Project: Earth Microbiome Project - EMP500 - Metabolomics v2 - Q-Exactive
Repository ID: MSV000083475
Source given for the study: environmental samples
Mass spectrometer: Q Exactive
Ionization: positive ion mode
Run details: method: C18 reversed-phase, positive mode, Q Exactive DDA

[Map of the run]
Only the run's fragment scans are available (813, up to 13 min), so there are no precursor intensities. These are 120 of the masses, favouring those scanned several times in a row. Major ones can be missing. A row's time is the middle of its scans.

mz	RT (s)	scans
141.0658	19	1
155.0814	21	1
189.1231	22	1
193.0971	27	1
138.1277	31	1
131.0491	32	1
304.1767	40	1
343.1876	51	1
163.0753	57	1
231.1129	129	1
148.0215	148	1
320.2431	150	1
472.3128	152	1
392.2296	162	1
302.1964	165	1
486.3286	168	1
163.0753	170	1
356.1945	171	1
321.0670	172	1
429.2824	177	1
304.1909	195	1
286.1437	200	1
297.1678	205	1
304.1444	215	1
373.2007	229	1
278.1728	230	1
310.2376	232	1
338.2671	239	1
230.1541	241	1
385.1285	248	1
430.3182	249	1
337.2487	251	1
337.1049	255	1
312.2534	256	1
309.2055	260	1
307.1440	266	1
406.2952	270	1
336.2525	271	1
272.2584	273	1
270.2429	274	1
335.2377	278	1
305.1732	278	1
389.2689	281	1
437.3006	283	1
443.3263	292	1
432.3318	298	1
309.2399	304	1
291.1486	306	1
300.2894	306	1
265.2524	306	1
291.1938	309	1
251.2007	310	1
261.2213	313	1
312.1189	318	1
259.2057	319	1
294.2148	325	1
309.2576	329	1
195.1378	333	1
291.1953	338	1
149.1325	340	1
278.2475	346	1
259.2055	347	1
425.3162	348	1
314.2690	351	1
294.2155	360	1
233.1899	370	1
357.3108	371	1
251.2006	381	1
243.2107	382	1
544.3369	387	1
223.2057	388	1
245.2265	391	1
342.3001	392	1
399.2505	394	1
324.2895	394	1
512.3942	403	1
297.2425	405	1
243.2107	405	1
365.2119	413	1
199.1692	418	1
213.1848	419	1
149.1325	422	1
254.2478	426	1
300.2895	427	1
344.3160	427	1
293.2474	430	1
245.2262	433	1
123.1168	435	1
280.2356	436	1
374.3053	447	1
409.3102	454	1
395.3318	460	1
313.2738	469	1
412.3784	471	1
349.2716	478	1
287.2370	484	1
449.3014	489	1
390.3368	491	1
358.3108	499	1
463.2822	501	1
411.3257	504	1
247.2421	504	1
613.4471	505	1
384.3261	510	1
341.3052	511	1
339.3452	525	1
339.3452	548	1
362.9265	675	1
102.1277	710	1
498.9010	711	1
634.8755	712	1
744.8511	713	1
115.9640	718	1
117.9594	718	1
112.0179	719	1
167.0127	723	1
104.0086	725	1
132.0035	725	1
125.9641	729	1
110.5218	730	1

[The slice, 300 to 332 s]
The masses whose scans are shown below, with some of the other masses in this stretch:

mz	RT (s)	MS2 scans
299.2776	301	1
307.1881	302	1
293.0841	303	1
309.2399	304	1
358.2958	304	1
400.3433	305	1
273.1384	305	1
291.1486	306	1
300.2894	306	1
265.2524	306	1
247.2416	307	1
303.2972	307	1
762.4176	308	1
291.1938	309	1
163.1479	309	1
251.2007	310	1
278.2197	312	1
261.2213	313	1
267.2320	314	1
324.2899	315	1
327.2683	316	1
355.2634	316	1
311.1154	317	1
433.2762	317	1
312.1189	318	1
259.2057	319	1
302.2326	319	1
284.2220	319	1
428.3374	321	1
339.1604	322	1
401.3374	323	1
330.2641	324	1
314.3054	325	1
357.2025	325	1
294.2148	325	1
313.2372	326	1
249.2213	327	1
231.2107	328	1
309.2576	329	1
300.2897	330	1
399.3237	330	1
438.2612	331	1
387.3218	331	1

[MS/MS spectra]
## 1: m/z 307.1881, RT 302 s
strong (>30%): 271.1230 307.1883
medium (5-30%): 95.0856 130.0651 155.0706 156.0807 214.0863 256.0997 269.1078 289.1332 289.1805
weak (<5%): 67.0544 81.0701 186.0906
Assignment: The ion is C16H28NaO4+. Another ion of the same compound would help confirm this.

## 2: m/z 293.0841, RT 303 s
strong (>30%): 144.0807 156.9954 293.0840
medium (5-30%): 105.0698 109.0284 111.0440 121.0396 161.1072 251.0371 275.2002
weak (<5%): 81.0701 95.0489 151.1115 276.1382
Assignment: The ion is C15H17O4S+.

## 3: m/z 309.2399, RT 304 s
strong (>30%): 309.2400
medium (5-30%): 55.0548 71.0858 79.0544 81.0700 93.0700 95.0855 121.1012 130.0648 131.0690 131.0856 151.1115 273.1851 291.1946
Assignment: Low-mass fragments fit 95.0855 C7H11+, 93.0700 C7H9+, 81.0700 C6H9+, 79.0544 C6H7+, 71.0858 C5H11+. No confident formula. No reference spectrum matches.

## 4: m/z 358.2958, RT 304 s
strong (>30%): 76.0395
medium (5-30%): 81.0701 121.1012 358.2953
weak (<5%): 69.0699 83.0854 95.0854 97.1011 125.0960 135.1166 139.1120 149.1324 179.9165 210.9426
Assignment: The ion is C20H40NO4+. Likely class: Carboxylic acids and derivatives.
Peak assignments:
- m/z 358.2953 C20H40NO4+ (precursor)
- m/z 97.1011 C7H13+
- m/z 81.0701 C6H9+
- m/z 76.0395 C2H6NO2+
- m/z 69.0699 C5H9+

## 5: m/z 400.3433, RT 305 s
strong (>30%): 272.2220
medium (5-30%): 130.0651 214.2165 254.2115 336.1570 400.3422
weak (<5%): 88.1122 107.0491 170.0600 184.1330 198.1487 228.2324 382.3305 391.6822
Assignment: The ion is C23H46NO4+.
Peak assignments:
- m/z 400.3422 C23H46NO4+ (precursor)
- m/z 272.2220 C15H30NO3+
- m/z 254.2115 C15H28NO2+
- m/z 228.2324 C14H30NO+
- m/z 214.2165 C13H28NO+
- m/z 130.0651 C9H8N+

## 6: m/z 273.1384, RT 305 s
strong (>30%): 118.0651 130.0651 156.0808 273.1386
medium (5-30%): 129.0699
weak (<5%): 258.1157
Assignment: C19H17N2+; most likely C19H16N2 as [M+H]+. No structure assigned.
Peak assignments:
- m/z 273.1386 C19H17N2+ (precursor)
- m/z 156.0808 C11H10N+
- m/z 130.0651 C9H8N+
- m/z 129.0699 C10H9+
- m/z 118.0651 C8H8N+
Chance of each structure for C19H16N2 [M+H]+:
- CC=C(c1c[nH]c2ccccc12)c1c[nH]c2ccccc12 (in silico) 0.07
- CC(=Cc1c[nH]c2ccccc12)c1c[nH]c2ccccc12 (in silico) 0.03
- none of these 0.90

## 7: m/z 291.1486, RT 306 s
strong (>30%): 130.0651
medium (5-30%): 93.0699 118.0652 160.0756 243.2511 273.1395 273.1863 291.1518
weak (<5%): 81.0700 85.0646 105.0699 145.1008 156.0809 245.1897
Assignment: Best ion formula, uncertain: C19H19N2O+. Another ion of the same compound would help confirm this.
Peak assignments:
- m/z 291.1518 C19H19N2O+ (precursor)
- m/z 273.1395 C19H17N2+
- m/z 160.0756 C10H10NO+
- m/z 156.0809 C11H10N+
- m/z 145.1008 C11H13+
- m/z 130.0651 C9H8N+
- m/z 118.0652 C8H8N+
- m/z 93.0699 C7H9+
- m/z 85.0646 C5H9O+

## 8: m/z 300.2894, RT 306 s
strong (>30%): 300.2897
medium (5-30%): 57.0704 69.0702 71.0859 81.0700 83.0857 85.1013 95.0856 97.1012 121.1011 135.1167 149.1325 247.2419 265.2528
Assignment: The ion is C18H38NO2+.
Peak assignments:
- m/z 300.2897 C18H38NO2+ (precursor)
- m/z 265.2528 C18H33O+
- m/z 247.2419 C18H31+
- m/z 149.1325 C11H17+
- m/z 135.1167 C10H15+
- m/z 97.1012 C7H13+
- m/z 95.0856 C7H11+
- m/z 85.1013 C6H13+
- m/z 83.0857 C6H11+
- m/z 81.0700 C6H9+
- m/z 71.0859 C5H11+
- m/z 69.0702 C5H9+
- m/z 57.0704 C4H9+

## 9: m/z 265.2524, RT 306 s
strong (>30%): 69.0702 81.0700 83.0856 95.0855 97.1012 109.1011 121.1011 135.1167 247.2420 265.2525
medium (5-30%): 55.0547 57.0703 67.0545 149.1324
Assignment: The ion is C18H33O+. Likely class: Fatty Acyls.
Peak assignments:
- m/z 265.2525 C18H33O+ (precursor)
- m/z 247.2420 C18H31+
- m/z 149.1324 C11H17+
- m/z 135.1167 C10H15+
- m/z 109.1011 C8H13+
- m/z 97.1012 C7H13+
- m/z 95.0855 C7H11+
- m/z 83.0856 C6H11+
- m/z 81.0700 C6H9+
- m/z 69.0702 C5H9+
- m/z 67.0545 C5H7+
- m/z 57.0703 C4H9+
- m/z 55.0547 C4H7+

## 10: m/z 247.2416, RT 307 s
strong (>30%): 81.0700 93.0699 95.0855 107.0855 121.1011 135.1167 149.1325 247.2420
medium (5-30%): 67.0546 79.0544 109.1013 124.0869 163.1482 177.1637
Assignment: The ion is C18H31+.
Peak assignments:
- m/z 247.2420 C18H31+ (precursor)
- m/z 177.1637 C13H21+
- m/z 163.1482 C12H19+
- m/z 149.1325 C11H17+
- m/z 135.1167 C10H15+
- m/z 109.1013 C8H13+
- m/z 107.0855 C8H11+
- m/z 95.0855 C7H11+
- m/z 93.0699 C7H9+
- m/z 81.0700 C6H9+
- m/z 79.0544 C6H7+
- m/z 67.0546 C5H7+

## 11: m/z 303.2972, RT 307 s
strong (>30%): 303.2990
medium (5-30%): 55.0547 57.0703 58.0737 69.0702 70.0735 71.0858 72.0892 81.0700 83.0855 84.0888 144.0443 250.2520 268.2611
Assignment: Neutral losses: H2O + NH3 to 268.2611. Low-mass fragments fit 83.0855 C6H11+, 81.0700 C6H9+, 71.0858 C5H11+, 69.0702 C5H9+, 57.0703 C4H9+, 55.0547 C4H7+. No confident formula. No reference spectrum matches.

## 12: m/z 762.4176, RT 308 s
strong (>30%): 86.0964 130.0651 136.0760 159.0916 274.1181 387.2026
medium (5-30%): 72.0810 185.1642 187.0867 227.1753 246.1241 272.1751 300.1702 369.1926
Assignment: Low-mass fragments fit 159.0916 C10H11N2+, 136.0760 C8H10NO+, 130.0651 C9H8N+, 86.0964 C5H12N+, 72.0810 C4H10N+. No confident formula. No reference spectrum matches.

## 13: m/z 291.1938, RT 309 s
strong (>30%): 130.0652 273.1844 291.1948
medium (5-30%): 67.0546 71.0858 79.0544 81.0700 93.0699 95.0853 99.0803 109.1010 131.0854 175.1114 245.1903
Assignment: Neutral losses: H2O to 273.1844. Low-mass fragments fit 131.0854 C10H11+, 109.1010 C8H13+, 99.0803 C6H11O+, 95.0853 C7H11+, 93.0699 C7H9+, 81.0700 C6H9+, 79.0544 C6H7+, 71.0858 C5H11+, 67.0546 C5H7+. No confident formula. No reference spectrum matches.

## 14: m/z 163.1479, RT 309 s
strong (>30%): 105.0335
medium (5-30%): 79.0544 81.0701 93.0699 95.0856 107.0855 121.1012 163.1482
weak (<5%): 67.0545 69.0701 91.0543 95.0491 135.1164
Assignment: Best ion formula, uncertain: C12H19+.

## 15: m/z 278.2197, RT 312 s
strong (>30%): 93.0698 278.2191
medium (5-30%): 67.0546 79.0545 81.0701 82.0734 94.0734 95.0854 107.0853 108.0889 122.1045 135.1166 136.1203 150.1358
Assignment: The ion is C18H29O2+. What was isolated is the M+1 isotope of that ion.

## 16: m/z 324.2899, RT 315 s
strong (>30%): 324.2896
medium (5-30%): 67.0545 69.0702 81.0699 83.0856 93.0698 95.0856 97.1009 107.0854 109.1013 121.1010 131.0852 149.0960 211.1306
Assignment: The ion is C20H38NO2+.
Peak assignments:
- m/z 324.2896 C20H38NO2+ (precursor)
- m/z 149.0960 C10H13O+
- m/z 131.0852 C10H11+
- m/z 109.1013 C8H13+
- m/z 107.0854 C8H11+
- m/z 97.1009 C7H13+
- m/z 95.0856 C7H11+
- m/z 93.0698 C7H9+
- m/z 83.0856 C6H11+
- m/z 81.0699 C6H9+
- m/z 69.0702 C5H9+
- m/z 67.0545 C5H7+

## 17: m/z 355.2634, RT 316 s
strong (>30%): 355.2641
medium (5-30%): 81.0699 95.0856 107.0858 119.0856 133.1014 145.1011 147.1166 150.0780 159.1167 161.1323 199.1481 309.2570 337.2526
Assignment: Neutral losses: H2O to 337.2526, CH2O2 to 309.2570. Low-mass fragments fit 161.1323 C12H17+, 159.1167 C12H15+, 147.1166 C11H15+, 145.1011 C11H13+, 133.1014 C10H13+, 119.0856 C9H11+, 107.0858 C8H11+, 95.0856 C7H11+, 81.0699 C6H9+. No confident formula. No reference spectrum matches.

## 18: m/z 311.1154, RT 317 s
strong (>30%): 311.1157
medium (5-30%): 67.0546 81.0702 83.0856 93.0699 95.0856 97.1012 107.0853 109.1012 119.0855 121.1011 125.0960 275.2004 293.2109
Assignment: Low-mass fragments fit 125.0960 C8H13O+, 119.0855 C9H11+, 109.1012 C8H13+, 107.0853 C8H11+, 97.1012 C7H13+, 95.0856 C7H11+, 93.0699 C7H9+, 83.0856 C6H11+, 81.0702 C6H9+, 67.0546 C5H7+. No confident formula. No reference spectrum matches.

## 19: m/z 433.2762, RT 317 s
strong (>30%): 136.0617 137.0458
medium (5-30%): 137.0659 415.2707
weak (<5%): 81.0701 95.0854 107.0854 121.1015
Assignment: Low-mass fragments fit 137.0458 C5H5N4O+, 136.0617 C5H6N5+. No confident formula. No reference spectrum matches.

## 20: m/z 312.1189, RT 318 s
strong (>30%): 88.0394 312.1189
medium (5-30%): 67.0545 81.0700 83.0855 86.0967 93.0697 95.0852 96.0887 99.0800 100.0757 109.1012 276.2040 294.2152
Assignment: Ranked ion formulas (unconfirmed): C13H18N3O6+, score 0.51. If right, neutral C13H17N3O6, [M+H]+. Assuming C13H18N3O6+: fragment formulas: 109.1012 C8H13+, 100.0757 C5H10NO+, 99.0800 C6H11O+, 95.0852 C7H11+, 93.0697 C7H9+, 88.0394 C3H6NO2+, 86.0967 C5H12N+, 83.0855 C6H11+, 81.0700 C6H9+, 67.0545 C5H7+. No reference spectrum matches.

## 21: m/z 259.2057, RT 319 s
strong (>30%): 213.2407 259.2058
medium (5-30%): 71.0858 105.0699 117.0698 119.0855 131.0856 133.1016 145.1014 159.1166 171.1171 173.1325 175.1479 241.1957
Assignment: The ion is C18H27O+.

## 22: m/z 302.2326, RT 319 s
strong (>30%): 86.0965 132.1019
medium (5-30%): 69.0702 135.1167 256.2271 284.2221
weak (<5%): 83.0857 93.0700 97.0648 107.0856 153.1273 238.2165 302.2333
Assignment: C16H32NO4+; most likely C16H31NO4 as [M+H]+. No structure assigned. Likely class: Carboxylic acids and derivatives.
Peak assignments:
- m/z 302.2333 C16H32NO4+ (precursor)
- m/z 284.2221 C16H30NO3+
- m/z 256.2271 C15H30NO2+
- m/z 238.2165 C15H28NO+
- m/z 135.1167 C10H15+
- m/z 132.1019 C6H14NO2+
- m/z 86.0965 C5H12N+
- m/z 69.0702 C5H9+

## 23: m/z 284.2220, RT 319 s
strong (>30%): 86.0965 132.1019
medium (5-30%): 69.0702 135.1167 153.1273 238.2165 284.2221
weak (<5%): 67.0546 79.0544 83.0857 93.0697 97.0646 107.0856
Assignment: Comes out with scan 22, and together they fit one molecule, C16H31NO4, as [M+H]+ there and [M+H-H2O]+ here. That would make the ion C16H30NO3+.
Peak assignments:
- m/z 284.2221 C16H30NO3+ (precursor)
- m/z 238.2165 C15H28NO+
- m/z 153.1273 C10H17O+
- m/z 135.1167 C10H15+
- m/z 132.1019 C6H14NO2+
- m/z 86.0965 C5H12N+
- m/z 69.0702 C5H9+

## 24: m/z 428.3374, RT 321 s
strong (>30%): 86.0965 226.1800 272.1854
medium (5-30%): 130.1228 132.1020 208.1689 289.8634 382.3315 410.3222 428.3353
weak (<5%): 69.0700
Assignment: The ion is C24H46NO5+.
Peak assignments:
- m/z 428.3353 C24H46NO5+ (precursor)
- m/z 382.3315 C23H44NO3+
- m/z 272.1854 C14H26NO4+
- m/z 226.1800 C13H24NO2+
- m/z 208.1689 C13H22NO+
- m/z 132.1020 C6H14NO2+
- m/z 130.1228 C7H16NO+
- m/z 86.0965 C5H12N+
- m/z 69.0700 C5H9+

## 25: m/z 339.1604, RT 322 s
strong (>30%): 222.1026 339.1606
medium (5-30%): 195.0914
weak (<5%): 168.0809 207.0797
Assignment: C22H19N4+; most likely C22H18N4 as [M+H]+. No structure assigned. Likely class: Indoles and derivatives.
Peak assignments:
- m/z 339.1606 C22H19N4+ (precursor)
- m/z 222.1026 C14H12N3+
- m/z 195.0914 C13H11N2+
Chance of each structure for C22H18N4 [M+H]+:
- 2,5-bis(3-indolylmethyl)pyrazine, c1ccc2c(Cc3cnc(Cc4c[nH]c5ccccc45)cn3)c[nH]c2c1 0.45
- none of these 0.55

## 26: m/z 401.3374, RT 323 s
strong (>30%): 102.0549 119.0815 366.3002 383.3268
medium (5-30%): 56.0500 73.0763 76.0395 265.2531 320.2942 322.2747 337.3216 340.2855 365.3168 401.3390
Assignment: C22H45N2O4+; most likely C22H44N2O4 as [M+H]+. No structure assigned.
Peak assignments:
- m/z 401.3390 C22H45N2O4+ (precursor)
- m/z 383.3268 C22H43N2O3+
- m/z 366.3002 C22H40NO3+
- m/z 365.3168 C22H41N2O2+
- m/z 340.2855 C20H38NO3+
- m/z 337.3216 C21H41N2O+
- m/z 322.2747 C20H36NO2+
- m/z 320.2942 C21H38NO+
- m/z 265.2531 C18H33O+
- m/z 119.0815 C4H11N2O2+
- m/z 102.0549 C4H8NO2+
- m/z 76.0395 C2H6NO2+
- m/z 73.0763 C3H9N2+
- m/z 56.0500 C3H6N+
Chance of each structure for C22H44N2O4 [M+H]+:
- CCCCCCC(O)CCCCCCCCCCC(=O)NC(CCN)C(=O)O (in silico) 0.10
- CCCCCCC(O)CCCCCCCCCCC(=O)N(CCN)CC(=O)O (in silico) 0.07
- none of these 0.83

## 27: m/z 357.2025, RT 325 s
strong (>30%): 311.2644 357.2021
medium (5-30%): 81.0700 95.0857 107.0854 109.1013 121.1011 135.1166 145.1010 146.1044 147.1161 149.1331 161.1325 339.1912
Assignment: C17H29N2O6+; most likely C17H28N2O6 as [M+H]+. No structure assigned. A better scan would help confirm this.
Peak assignments:
- m/z 357.2021 C17H29N2O6+ (precursor)
- m/z 339.1912 C17H27N2O5+
- m/z 161.1325 C12H17+
- m/z 149.1331 C11H17+
- m/z 147.1161 C11H15+
- m/z 145.1010 C11H13+
- m/z 135.1166 C10H15+
- m/z 109.1013 C8H13+
- m/z 107.0854 C8H11+
- m/z 95.0857 C7H11+
- m/z 81.0700 C6H9+

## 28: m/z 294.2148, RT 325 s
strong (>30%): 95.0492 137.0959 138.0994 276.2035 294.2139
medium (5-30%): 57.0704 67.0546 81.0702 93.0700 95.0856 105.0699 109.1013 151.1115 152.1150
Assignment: The ion is C18H29O3+. Likely class: Fatty Acyls. What was isolated is the M+1 isotope of that ion.

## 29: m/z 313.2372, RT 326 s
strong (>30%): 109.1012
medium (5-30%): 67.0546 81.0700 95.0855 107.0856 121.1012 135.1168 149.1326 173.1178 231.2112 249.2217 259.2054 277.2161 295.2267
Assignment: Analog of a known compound (O=C(O)CCCCCCCCCCC(=O)CCCCC(=O)O); mass difference -1.9793, +CH2 -O. Formula C18H32O4, [M+H]+. The formula is firmer than the structure.
Peak assignments:
- m/z 295.2267 C18H31O3+
- m/z 277.2161 C18H29O2+
- m/z 259.2054 C18H27O+
- m/z 249.2217 C17H29O+
- m/z 231.2112 C17H27+
- m/z 149.1326 C11H17+
- m/z 135.1168 C10H15+
- m/z 109.1012 C8H13+
- m/z 107.0856 C8H11+
- m/z 95.0855 C7H11+
- m/z 81.0700 C6H9+
- m/z 67.0546 C5H7+

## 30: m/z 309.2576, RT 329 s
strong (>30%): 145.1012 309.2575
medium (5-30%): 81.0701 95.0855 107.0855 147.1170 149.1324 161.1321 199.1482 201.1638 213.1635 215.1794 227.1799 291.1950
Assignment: Best ion formula, uncertain: C23H33+. A better scan would help confirm this.
Peak assignments:
- m/z 309.2575 C23H33+ (precursor)
- m/z 227.1799 C17H23+
- m/z 215.1794 C16H23+
- m/z 213.1635 C16H21+
- m/z 201.1638 C15H21+
- m/z 199.1482 C15H19+
- m/z 161.1321 C12H17+
- m/z 149.1324 C11H17+
- m/z 147.1170 C11H15+
- m/z 145.1012 C11H13+
- m/z 107.0855 C8H11+
- m/z 95.0855 C7H11+
- m/z 81.0701 C6H9+

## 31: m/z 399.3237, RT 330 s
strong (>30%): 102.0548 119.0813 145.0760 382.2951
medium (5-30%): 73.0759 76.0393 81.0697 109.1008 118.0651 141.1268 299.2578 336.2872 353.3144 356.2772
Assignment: Low-mass fragments fit 145.0760 C9H9N2+, 119.0813 C4H11N2O2+, 118.0651 C8H8N+, 109.1008 C8H13+, 102.0548 C4H8NO2+, 81.0697 C6H9+, 76.0393 C2H6NO2+, 73.0759 C3H9N2+. No confident formula. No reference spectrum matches.

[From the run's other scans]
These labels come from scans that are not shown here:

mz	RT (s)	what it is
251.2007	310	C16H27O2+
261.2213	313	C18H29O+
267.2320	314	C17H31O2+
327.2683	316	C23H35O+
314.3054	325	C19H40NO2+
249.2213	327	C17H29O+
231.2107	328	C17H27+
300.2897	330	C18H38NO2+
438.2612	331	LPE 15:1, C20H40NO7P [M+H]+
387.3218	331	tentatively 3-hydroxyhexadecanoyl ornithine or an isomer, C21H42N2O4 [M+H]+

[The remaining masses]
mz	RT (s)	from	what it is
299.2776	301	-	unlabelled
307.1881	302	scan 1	probably C16H28NaO4+
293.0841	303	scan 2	probably C15H17O4S+
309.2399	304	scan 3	unlabelled
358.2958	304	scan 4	C20H40NO4+
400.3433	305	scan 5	C23H46NO4+
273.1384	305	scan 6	probably C19H16N2 [M+H]+
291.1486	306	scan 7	tentatively C19H19N2O+
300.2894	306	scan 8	C18H38NO2+
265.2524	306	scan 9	C18H33O+
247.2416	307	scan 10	C18H31+
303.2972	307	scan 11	unlabelled
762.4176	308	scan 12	unlabelled
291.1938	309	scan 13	unlabelled
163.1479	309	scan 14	tentatively C12H19+
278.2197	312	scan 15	perhaps an isotope peak of C18H29O2+
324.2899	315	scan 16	C20H38NO2+
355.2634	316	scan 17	unlabelled
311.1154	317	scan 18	unlabelled
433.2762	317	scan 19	unlabelled
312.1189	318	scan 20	unlabelled
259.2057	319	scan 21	probably C18H27O+
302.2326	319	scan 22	probably C16H31NO4 [M+H]+
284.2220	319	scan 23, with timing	probably [M+H-H2O]+ of the molecule that gives 302.2326 (C16H31NO4)
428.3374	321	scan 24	C24H46NO5+
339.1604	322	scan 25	probably C22H18N4 [M+H]+
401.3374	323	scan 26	probably C22H44N2O4 [M+H]+
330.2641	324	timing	probably [M+NH4]+ of the molecule that gives 313.2372 (C18H32O4)
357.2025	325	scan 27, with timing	probably C17H28N2O6 [M+H]+, though it may just be [M+2Na-H]+ of the molecule that gives 313.2372 (C18H32O4)
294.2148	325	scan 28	perhaps an isotope peak of C18H29O3+
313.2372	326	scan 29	probably C18H32O4 [M+H]+
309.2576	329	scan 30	tentatively C23H33+
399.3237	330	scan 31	unlabelled

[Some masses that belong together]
- At 319 s, 2 masses probably come from one molecule, C16H31NO4: 302.2326 [M+H]+ and 284.2220 [M+H-H2O]+.
- At 326 s, 2 masses probably come from one molecule, C18H32O4: 313.2372 [M+H]+ and 330.2641 [M+NH4]+.